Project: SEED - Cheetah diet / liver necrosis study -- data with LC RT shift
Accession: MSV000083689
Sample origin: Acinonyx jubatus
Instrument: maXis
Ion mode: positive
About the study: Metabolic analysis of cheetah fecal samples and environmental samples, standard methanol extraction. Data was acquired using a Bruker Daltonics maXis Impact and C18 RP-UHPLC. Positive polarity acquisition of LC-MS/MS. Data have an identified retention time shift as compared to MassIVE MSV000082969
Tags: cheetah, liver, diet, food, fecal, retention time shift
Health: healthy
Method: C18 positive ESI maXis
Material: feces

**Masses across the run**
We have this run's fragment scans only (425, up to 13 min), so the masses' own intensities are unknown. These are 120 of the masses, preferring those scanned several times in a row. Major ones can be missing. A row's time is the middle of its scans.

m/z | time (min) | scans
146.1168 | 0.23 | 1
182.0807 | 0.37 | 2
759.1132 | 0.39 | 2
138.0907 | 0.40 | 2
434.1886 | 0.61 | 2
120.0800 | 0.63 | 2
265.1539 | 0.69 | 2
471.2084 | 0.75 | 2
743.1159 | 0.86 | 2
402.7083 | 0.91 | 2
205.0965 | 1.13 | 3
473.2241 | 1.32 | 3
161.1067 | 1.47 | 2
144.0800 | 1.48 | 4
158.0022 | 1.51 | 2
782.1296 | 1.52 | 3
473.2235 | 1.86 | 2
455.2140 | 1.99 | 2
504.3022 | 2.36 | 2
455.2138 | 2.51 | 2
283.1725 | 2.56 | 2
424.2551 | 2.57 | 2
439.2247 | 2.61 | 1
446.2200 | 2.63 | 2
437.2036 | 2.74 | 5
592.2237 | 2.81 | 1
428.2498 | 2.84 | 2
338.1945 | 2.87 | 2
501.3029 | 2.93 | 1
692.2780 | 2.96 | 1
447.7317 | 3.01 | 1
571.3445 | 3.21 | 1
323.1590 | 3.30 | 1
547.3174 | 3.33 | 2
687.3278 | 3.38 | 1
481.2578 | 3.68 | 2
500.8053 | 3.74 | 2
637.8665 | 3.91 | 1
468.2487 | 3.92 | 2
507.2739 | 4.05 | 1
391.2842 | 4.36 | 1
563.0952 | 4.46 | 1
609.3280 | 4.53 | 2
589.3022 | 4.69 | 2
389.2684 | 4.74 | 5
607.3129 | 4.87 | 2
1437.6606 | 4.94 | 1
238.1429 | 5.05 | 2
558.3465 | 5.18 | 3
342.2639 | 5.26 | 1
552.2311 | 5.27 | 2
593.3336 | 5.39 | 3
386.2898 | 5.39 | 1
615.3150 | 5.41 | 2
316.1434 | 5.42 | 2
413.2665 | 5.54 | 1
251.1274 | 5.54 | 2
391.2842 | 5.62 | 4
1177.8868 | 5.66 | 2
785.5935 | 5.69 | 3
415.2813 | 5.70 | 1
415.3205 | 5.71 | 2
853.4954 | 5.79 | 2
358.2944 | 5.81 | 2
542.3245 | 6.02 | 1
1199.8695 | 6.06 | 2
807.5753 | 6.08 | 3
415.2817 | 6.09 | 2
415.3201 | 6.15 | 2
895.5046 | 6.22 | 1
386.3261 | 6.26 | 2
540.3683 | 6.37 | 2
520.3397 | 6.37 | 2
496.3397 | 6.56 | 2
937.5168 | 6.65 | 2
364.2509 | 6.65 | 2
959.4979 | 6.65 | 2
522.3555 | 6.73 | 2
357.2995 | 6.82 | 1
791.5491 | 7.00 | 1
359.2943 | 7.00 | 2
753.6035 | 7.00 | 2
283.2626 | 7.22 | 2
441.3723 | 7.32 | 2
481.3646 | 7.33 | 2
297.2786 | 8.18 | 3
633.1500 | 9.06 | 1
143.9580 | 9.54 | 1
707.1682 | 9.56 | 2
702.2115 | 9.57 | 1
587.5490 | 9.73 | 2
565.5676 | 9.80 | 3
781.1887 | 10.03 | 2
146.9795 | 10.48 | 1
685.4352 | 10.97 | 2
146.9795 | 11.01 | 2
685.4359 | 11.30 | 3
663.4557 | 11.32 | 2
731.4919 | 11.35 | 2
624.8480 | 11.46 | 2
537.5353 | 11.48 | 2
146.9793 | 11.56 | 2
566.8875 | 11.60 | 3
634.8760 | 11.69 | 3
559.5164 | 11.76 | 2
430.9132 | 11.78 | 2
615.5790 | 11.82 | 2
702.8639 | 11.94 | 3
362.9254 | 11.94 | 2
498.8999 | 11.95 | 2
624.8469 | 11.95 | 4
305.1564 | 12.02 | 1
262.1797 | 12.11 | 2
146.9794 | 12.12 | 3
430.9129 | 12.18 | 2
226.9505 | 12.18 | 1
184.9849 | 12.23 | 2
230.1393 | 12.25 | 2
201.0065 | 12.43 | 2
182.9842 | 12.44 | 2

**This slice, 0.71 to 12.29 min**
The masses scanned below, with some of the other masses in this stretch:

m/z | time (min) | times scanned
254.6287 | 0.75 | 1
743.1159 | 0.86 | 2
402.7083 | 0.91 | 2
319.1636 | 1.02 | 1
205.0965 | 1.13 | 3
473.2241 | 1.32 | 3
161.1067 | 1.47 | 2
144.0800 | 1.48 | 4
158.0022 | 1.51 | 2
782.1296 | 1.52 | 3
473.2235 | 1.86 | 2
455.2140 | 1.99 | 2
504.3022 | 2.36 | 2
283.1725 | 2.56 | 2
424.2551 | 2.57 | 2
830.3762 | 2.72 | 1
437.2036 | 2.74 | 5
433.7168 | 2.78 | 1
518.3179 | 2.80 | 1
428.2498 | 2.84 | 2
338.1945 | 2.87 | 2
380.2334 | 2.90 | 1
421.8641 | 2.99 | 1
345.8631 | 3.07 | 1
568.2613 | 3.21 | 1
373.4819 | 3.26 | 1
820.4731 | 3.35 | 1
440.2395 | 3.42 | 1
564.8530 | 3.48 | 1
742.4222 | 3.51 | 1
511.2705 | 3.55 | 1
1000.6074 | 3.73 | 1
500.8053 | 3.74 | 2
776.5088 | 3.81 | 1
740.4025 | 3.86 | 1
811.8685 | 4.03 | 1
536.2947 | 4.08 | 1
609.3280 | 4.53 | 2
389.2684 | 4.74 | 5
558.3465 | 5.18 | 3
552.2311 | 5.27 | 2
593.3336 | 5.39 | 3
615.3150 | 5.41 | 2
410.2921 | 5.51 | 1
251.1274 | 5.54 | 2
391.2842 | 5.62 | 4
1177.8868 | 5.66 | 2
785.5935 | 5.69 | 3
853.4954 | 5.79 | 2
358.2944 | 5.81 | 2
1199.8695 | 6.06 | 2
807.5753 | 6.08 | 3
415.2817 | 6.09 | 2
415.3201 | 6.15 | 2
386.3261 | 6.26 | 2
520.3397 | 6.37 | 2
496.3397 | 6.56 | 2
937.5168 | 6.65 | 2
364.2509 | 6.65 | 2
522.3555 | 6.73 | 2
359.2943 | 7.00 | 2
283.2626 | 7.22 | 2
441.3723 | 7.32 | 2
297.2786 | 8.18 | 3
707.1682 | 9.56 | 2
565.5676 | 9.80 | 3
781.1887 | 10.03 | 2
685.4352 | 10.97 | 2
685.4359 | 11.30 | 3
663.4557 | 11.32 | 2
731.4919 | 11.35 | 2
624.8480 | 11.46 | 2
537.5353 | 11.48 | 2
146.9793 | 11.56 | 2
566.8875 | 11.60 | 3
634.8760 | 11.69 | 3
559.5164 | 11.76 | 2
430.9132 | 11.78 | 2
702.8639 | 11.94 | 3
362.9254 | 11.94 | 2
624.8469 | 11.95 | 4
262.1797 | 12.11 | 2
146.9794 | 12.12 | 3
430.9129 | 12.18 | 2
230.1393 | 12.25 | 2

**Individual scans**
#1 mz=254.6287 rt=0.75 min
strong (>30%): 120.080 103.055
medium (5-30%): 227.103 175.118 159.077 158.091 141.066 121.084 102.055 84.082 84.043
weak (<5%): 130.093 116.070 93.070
No confident match or formula.

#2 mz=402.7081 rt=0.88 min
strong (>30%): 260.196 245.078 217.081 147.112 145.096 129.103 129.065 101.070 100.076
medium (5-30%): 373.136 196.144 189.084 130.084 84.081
Low-mass fragments fit 147.112 C6H15N2O2+, 145.096 C6H13N2O2+, 129.103 C6H13N2O+, 129.065 C5H9N2O2+, 101.070 C4H9N2O+, 100.076 C5H10NO+, 84.081 C5H10N+.

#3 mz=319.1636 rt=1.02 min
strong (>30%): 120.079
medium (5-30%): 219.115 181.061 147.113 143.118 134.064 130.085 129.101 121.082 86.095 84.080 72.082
Formula candidates: C17H23N2O4+, score 0.10. Low-mass fragments fit 120.079 C8H10N+, 86.095 C5H12N+, 84.080 C5H10N+.

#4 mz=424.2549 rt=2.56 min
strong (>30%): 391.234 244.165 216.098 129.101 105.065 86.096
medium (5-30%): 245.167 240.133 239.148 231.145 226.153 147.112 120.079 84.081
Low-mass fragments fit 147.112 C6H15N2O2+, 105.065 C3H9N2O2+, 86.096 C5H12N+, 84.081 C5H10N+.

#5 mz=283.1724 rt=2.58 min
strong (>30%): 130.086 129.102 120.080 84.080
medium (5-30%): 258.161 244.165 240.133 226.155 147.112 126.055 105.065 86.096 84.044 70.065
Low-mass fragments fit 147.112 C6H15N2O2+, 130.086 C6H12NO2+, 129.102 C6H13N2O+, 105.065 C3H9N2O2+, 86.096 C5H12N+, 84.080 C5H10N+, 84.044 C4H6NO+, 70.065 C4H8N+.

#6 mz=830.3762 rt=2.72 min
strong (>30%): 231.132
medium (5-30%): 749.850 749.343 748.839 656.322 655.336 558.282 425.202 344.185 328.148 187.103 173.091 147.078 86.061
Low-mass fragments fit 86.061 C4H8NO+.

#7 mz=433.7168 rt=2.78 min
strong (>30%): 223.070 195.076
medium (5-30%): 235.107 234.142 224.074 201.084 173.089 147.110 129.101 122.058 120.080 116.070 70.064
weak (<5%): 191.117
Low-mass fragments fit 120.080 C8H10N+, 116.070 C5H10NO2+, 70.064 C4H8N+.

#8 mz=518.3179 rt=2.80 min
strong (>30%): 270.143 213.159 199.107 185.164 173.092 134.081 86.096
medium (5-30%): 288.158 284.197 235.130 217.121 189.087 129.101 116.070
Low-mass fragments fit 134.081 C5H12NO3+, 116.070 C5H10NO2+, 86.096 C5H12N+.

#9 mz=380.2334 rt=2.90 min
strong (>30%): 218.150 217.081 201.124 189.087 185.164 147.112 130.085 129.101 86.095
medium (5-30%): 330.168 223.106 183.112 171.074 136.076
Low-mass fragments fit 147.112 C6H15N2O2+, 136.076 C8H10NO+, 86.095 C5H12N+.

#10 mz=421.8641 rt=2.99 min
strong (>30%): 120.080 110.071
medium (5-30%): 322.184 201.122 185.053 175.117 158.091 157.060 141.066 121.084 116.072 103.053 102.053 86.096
Low-mass fragments fit 157.060 C6H9N2O3+, 120.080 C8H10N+, 103.053 C8H7+, 102.053 C4H8NO2+, 86.096 C5H12N+.

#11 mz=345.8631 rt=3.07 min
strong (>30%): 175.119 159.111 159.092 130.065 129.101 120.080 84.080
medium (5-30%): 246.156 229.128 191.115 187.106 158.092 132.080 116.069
Low-mass fragments fit 132.080 C9H10N+, 130.065 C9H8N+, 120.080 C8H10N+, 84.080 C5H10N+.

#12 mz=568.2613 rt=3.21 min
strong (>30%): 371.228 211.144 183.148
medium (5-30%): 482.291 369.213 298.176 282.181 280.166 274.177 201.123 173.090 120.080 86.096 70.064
Low-mass fragments fit 120.080 C8H10N+, 86.096 C5H12N+, 70.064 C4H8N+.

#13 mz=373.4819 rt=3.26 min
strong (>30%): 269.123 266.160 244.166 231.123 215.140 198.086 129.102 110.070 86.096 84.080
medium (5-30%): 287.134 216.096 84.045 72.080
Low-mass fragments fit 110.070 C5H8N3+, 86.096 C5H12N+, 84.080 C5H10N+, 84.045 C4H6NO+, 72.080 C4H10N+.

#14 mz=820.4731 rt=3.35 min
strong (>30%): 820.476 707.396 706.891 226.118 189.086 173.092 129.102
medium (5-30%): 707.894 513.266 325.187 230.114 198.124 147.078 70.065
Low-mass fragments fit 70.065 C4H8N+.

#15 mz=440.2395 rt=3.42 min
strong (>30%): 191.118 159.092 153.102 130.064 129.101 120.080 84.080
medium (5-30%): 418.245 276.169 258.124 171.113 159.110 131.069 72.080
Low-mass fragments fit 153.102 C8H13N2O+, 130.064 C9H8N+, 120.080 C8H10N+, 84.080 C5H10N+, 72.080 C4H10N+.

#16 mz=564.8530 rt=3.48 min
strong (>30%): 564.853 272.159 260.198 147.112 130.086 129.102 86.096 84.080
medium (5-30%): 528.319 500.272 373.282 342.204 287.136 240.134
Low-mass fragments fit 147.112 C6H15N2O2+, 86.096 C5H12N+, 84.080 C5H10N+.

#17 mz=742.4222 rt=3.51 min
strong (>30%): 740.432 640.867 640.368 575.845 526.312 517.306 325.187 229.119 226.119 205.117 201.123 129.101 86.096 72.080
Low-mass fragments fit 86.096 C5H12N+, 72.080 C4H10N+.

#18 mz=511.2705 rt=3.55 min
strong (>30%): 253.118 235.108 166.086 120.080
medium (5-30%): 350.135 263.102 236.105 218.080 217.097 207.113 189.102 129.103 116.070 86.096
Low-mass fragments fit 120.080 C8H10N+, 116.070 C5H10NO2+, 86.096 C5H12N+.

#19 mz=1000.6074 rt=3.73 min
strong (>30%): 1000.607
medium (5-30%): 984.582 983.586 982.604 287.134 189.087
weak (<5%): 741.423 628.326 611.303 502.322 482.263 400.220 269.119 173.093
No confident match or formula.

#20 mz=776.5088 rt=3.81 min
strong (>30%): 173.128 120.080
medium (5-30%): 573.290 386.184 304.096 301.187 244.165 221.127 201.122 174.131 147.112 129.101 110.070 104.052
Low-mass fragments fit 147.112 C6H15N2O2+, 120.080 C8H10N+, 110.070 C5H8N3+.

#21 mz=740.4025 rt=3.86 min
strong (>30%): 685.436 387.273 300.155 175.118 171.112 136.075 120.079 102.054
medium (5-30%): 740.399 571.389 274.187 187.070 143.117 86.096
Low-mass fragments fit 102.054 C4H8NO2+, 86.096 C5H12N+.

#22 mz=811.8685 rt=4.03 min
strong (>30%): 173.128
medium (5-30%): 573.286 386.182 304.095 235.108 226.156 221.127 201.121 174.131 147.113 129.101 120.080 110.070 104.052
Low-mass fragments fit 120.080 C8H10N+.

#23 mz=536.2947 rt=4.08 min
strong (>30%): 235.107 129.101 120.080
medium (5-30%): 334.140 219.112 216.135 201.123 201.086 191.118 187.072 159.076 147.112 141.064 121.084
Low-mass fragments fit 147.112 C6H15N2O2+, 120.080 C8H10N+.

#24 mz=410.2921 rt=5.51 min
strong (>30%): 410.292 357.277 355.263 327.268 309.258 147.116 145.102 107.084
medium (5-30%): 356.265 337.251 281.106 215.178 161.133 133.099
Ion formula probably C23H40NO5+. This scan alone may not settle the call.

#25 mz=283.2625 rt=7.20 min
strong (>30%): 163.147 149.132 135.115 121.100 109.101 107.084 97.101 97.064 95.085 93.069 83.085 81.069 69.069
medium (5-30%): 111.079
The ion is C18H35O2+. Class: Fatty Acyls.
Peak assignments:
149.132 C11H17+
135.115 C10H15+
121.100 C9H13+
111.079 C7H11O+
109.101 C8H13+
107.084 C8H11+
97.101 C7H13+
97.064 C6H9O+
95.085 C7H11+
93.069 C7H9+
83.085 C6H11+
81.069 C6H9+
69.069 C5H9+

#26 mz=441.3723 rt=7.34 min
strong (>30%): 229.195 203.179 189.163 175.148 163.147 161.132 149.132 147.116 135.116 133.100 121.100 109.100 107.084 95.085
[M+H]+ of Soyaspongenol C (C30H48O2); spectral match. CC1(C)C=CC2(C)CCC3(C)C(=CCC4C5(C)CCC(O)C(C)(CO)C5CCC43C)C2C1.
Peak assignments:
229.195 C17H25+
203.179 C15H23+
189.163 C14H21+
175.148 C13H19+
163.147 C12H19+
161.132 C12H17+
149.132 C11H17+
147.116 C11H15+
135.116 C10H15+
133.100 C10H13+
121.100 C9H13+
109.100 C8H13+
107.084 C8H11+
95.085 C7H11+

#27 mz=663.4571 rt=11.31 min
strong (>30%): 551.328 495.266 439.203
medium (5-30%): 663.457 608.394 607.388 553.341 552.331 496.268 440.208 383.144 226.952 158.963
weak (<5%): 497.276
Level 2: Tris(2,4-di-tert-butylphenyl)phosphate | C42H63O4P | [M+H]+ | CC(C)(C)c1ccc(OP(=O)(Oc2ccc(C(C)(C)C)cc2C(C)(C)C)Oc2ccc(C(C)(C)C)cc2C(C)(C)C)c(C(C)(C)C)c1 No standard was run, so an isomer is possible. Class: Organic acids and derivatives > Organic phosphoric acids and derivatives.
Peak assignments:
663.457 C42H64O4P+ precursor
607.388 C38H56O4P+ (loss of C4H8)
552.331 C34H49O4P+•
551.328 C34H48O4P+
497.276 C30H42O4P+
495.266 C30H40O4P+
439.203 C26H32O4P+

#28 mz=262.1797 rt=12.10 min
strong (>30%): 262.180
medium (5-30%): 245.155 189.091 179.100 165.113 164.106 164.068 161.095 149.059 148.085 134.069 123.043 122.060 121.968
The ion is C16H24NO2+.
Candidates for C16H23NO2 [M+H]+, with the chance of each:
0.05 CCCCCc1cc(O)c2c(c1)OC(C)(C)CC2=N (in silico)
0.05 3,5-di(propan-2-yl)-4-prop-2-enoxybenzamide, C=CCOc1c(C(C)C)cc(C(N)=O)cc1C(C)C
0.03 CC(C)(C)C1=CC(=CC(N)=O)C=C(C(C)(C)C)C1=O
0.87 something else
Peak assignments:
262.180 C16H24NO2+ precursor
189.091 C12H13O2+ (loss of C4H11N)
164.106 C10H14NO+ (loss of C6H10O)
161.095 C11H13O+
149.059 C9H9O2+
123.043 C7H7O2+
122.060 C7H8NO+

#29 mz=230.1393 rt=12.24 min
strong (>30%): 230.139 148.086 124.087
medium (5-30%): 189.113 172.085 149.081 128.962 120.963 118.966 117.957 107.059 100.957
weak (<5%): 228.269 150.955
The ion is C12H16N5+.
Peak assignments:
230.139 C12H16N5+ precursor
189.113 C10H13N4+ (loss of C2H3N)
172.085 C10H10N3+ (loss of C2H6N2)
149.081 C7H9N4+ (loss of C5H7N)
148.086 C8H10N3+ (loss of C4H6N2)
124.087 C6H10N3+
107.059 C6H7N2+

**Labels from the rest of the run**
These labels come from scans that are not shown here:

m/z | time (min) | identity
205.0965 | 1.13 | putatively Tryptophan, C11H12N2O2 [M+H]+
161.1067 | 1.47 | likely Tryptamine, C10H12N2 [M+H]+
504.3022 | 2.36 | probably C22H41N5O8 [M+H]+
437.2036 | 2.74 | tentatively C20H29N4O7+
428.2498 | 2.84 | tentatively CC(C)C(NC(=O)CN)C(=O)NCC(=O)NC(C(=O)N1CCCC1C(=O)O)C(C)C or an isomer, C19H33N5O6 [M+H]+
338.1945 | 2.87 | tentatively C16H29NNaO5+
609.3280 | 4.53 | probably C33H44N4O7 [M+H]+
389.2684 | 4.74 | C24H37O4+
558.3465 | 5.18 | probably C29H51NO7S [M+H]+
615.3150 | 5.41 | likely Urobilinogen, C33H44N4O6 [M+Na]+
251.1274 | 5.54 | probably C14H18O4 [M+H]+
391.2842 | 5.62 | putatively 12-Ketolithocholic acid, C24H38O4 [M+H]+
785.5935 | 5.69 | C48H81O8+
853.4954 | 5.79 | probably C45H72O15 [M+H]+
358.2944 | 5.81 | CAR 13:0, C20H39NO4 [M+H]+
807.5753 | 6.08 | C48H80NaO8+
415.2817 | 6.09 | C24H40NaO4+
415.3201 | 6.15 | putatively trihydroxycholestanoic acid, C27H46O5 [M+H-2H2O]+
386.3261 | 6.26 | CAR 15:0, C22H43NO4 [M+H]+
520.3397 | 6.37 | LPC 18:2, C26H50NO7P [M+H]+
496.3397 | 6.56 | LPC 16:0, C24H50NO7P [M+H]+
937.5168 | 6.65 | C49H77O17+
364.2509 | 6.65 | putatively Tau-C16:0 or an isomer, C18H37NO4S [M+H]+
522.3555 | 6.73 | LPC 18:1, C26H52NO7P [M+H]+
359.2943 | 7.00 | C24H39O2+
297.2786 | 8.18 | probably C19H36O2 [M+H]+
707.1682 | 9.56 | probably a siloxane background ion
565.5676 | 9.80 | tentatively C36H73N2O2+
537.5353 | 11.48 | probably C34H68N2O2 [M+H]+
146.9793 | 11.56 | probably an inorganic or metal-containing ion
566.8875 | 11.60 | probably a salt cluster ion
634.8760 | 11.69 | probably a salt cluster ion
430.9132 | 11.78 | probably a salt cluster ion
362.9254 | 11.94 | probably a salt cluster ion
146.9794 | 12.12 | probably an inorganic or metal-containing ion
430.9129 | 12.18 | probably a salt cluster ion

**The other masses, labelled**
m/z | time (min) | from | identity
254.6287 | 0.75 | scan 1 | unlabelled
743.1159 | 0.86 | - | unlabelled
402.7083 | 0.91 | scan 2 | unlabelled
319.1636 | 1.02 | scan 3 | unlabelled
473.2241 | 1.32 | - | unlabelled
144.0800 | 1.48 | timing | probably [M+H-NH3]+ of the molecule that gives 161.1067 (likely Tryptamine)
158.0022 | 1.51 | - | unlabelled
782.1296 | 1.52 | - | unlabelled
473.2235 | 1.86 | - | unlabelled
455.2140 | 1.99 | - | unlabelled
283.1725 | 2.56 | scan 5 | unlabelled
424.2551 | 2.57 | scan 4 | unlabelled
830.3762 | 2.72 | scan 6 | unlabelled
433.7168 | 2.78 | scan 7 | unlabelled
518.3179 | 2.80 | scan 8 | unlabelled
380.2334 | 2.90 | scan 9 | unlabelled
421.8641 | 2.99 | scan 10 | unlabelled
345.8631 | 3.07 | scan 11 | unlabelled
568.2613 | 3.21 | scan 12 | unlabelled
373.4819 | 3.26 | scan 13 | unlabelled
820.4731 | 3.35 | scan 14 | unlabelled
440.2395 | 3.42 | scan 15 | unlabelled
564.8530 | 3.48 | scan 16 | unlabelled
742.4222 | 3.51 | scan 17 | unlabelled
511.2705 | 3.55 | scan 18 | unlabelled
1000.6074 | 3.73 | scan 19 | unlabelled
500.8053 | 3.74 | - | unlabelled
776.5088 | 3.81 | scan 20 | unlabelled
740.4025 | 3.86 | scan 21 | unlabelled
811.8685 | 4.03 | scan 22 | unlabelled
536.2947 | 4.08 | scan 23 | unlabelled
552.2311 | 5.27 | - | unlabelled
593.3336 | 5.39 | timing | probably [M+H]+ of the molecule that gives 615.3150 (likely Urobilinogen)
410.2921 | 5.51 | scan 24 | tentatively C23H40NO5+
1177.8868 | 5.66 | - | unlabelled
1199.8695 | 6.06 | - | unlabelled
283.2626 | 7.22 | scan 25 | C18H35O2+
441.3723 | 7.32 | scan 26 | putatively Soyaspongenol C, C30H48O2 [M+H]+
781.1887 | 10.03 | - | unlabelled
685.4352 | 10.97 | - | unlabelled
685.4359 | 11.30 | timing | probably [M+Na]+ of the molecule that gives 663.4557 (putatively Tris(2,4-di-tert-butylphenyl)phosphate), usually a lab contaminant
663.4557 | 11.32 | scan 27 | putatively Tris(2,4-di-tert-butylphenyl)phosphate, C42H63O4P [M+H]+, usually a lab contaminant
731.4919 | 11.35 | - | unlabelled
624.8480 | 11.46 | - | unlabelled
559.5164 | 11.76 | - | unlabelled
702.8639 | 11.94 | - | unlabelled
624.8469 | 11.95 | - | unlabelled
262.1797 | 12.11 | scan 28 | C16H24NO2+
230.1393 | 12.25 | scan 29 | C12H16N5+

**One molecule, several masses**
- At 1.47 min, 2 masses probably come from one molecule, likely Tryptamine (C10H12N2): 161.1067 [M+H]+ and 144.0800 [M+H-NH3]+.
- At 5.41 min, 2 masses probably come from one molecule, likely Urobilinogen (C33H44N4O6): 615.3150 [M+Na]+ and 593.3336 [M+H]+.
- At 11.32 min, 2 masses probably come from one molecule, putatively Tris(2,4-di-tert-butylphenyl)phosphate (C42H63O4P), usually a lab contaminant: 663.4557 [M+H]+ and 685.4359 [M+Na]+.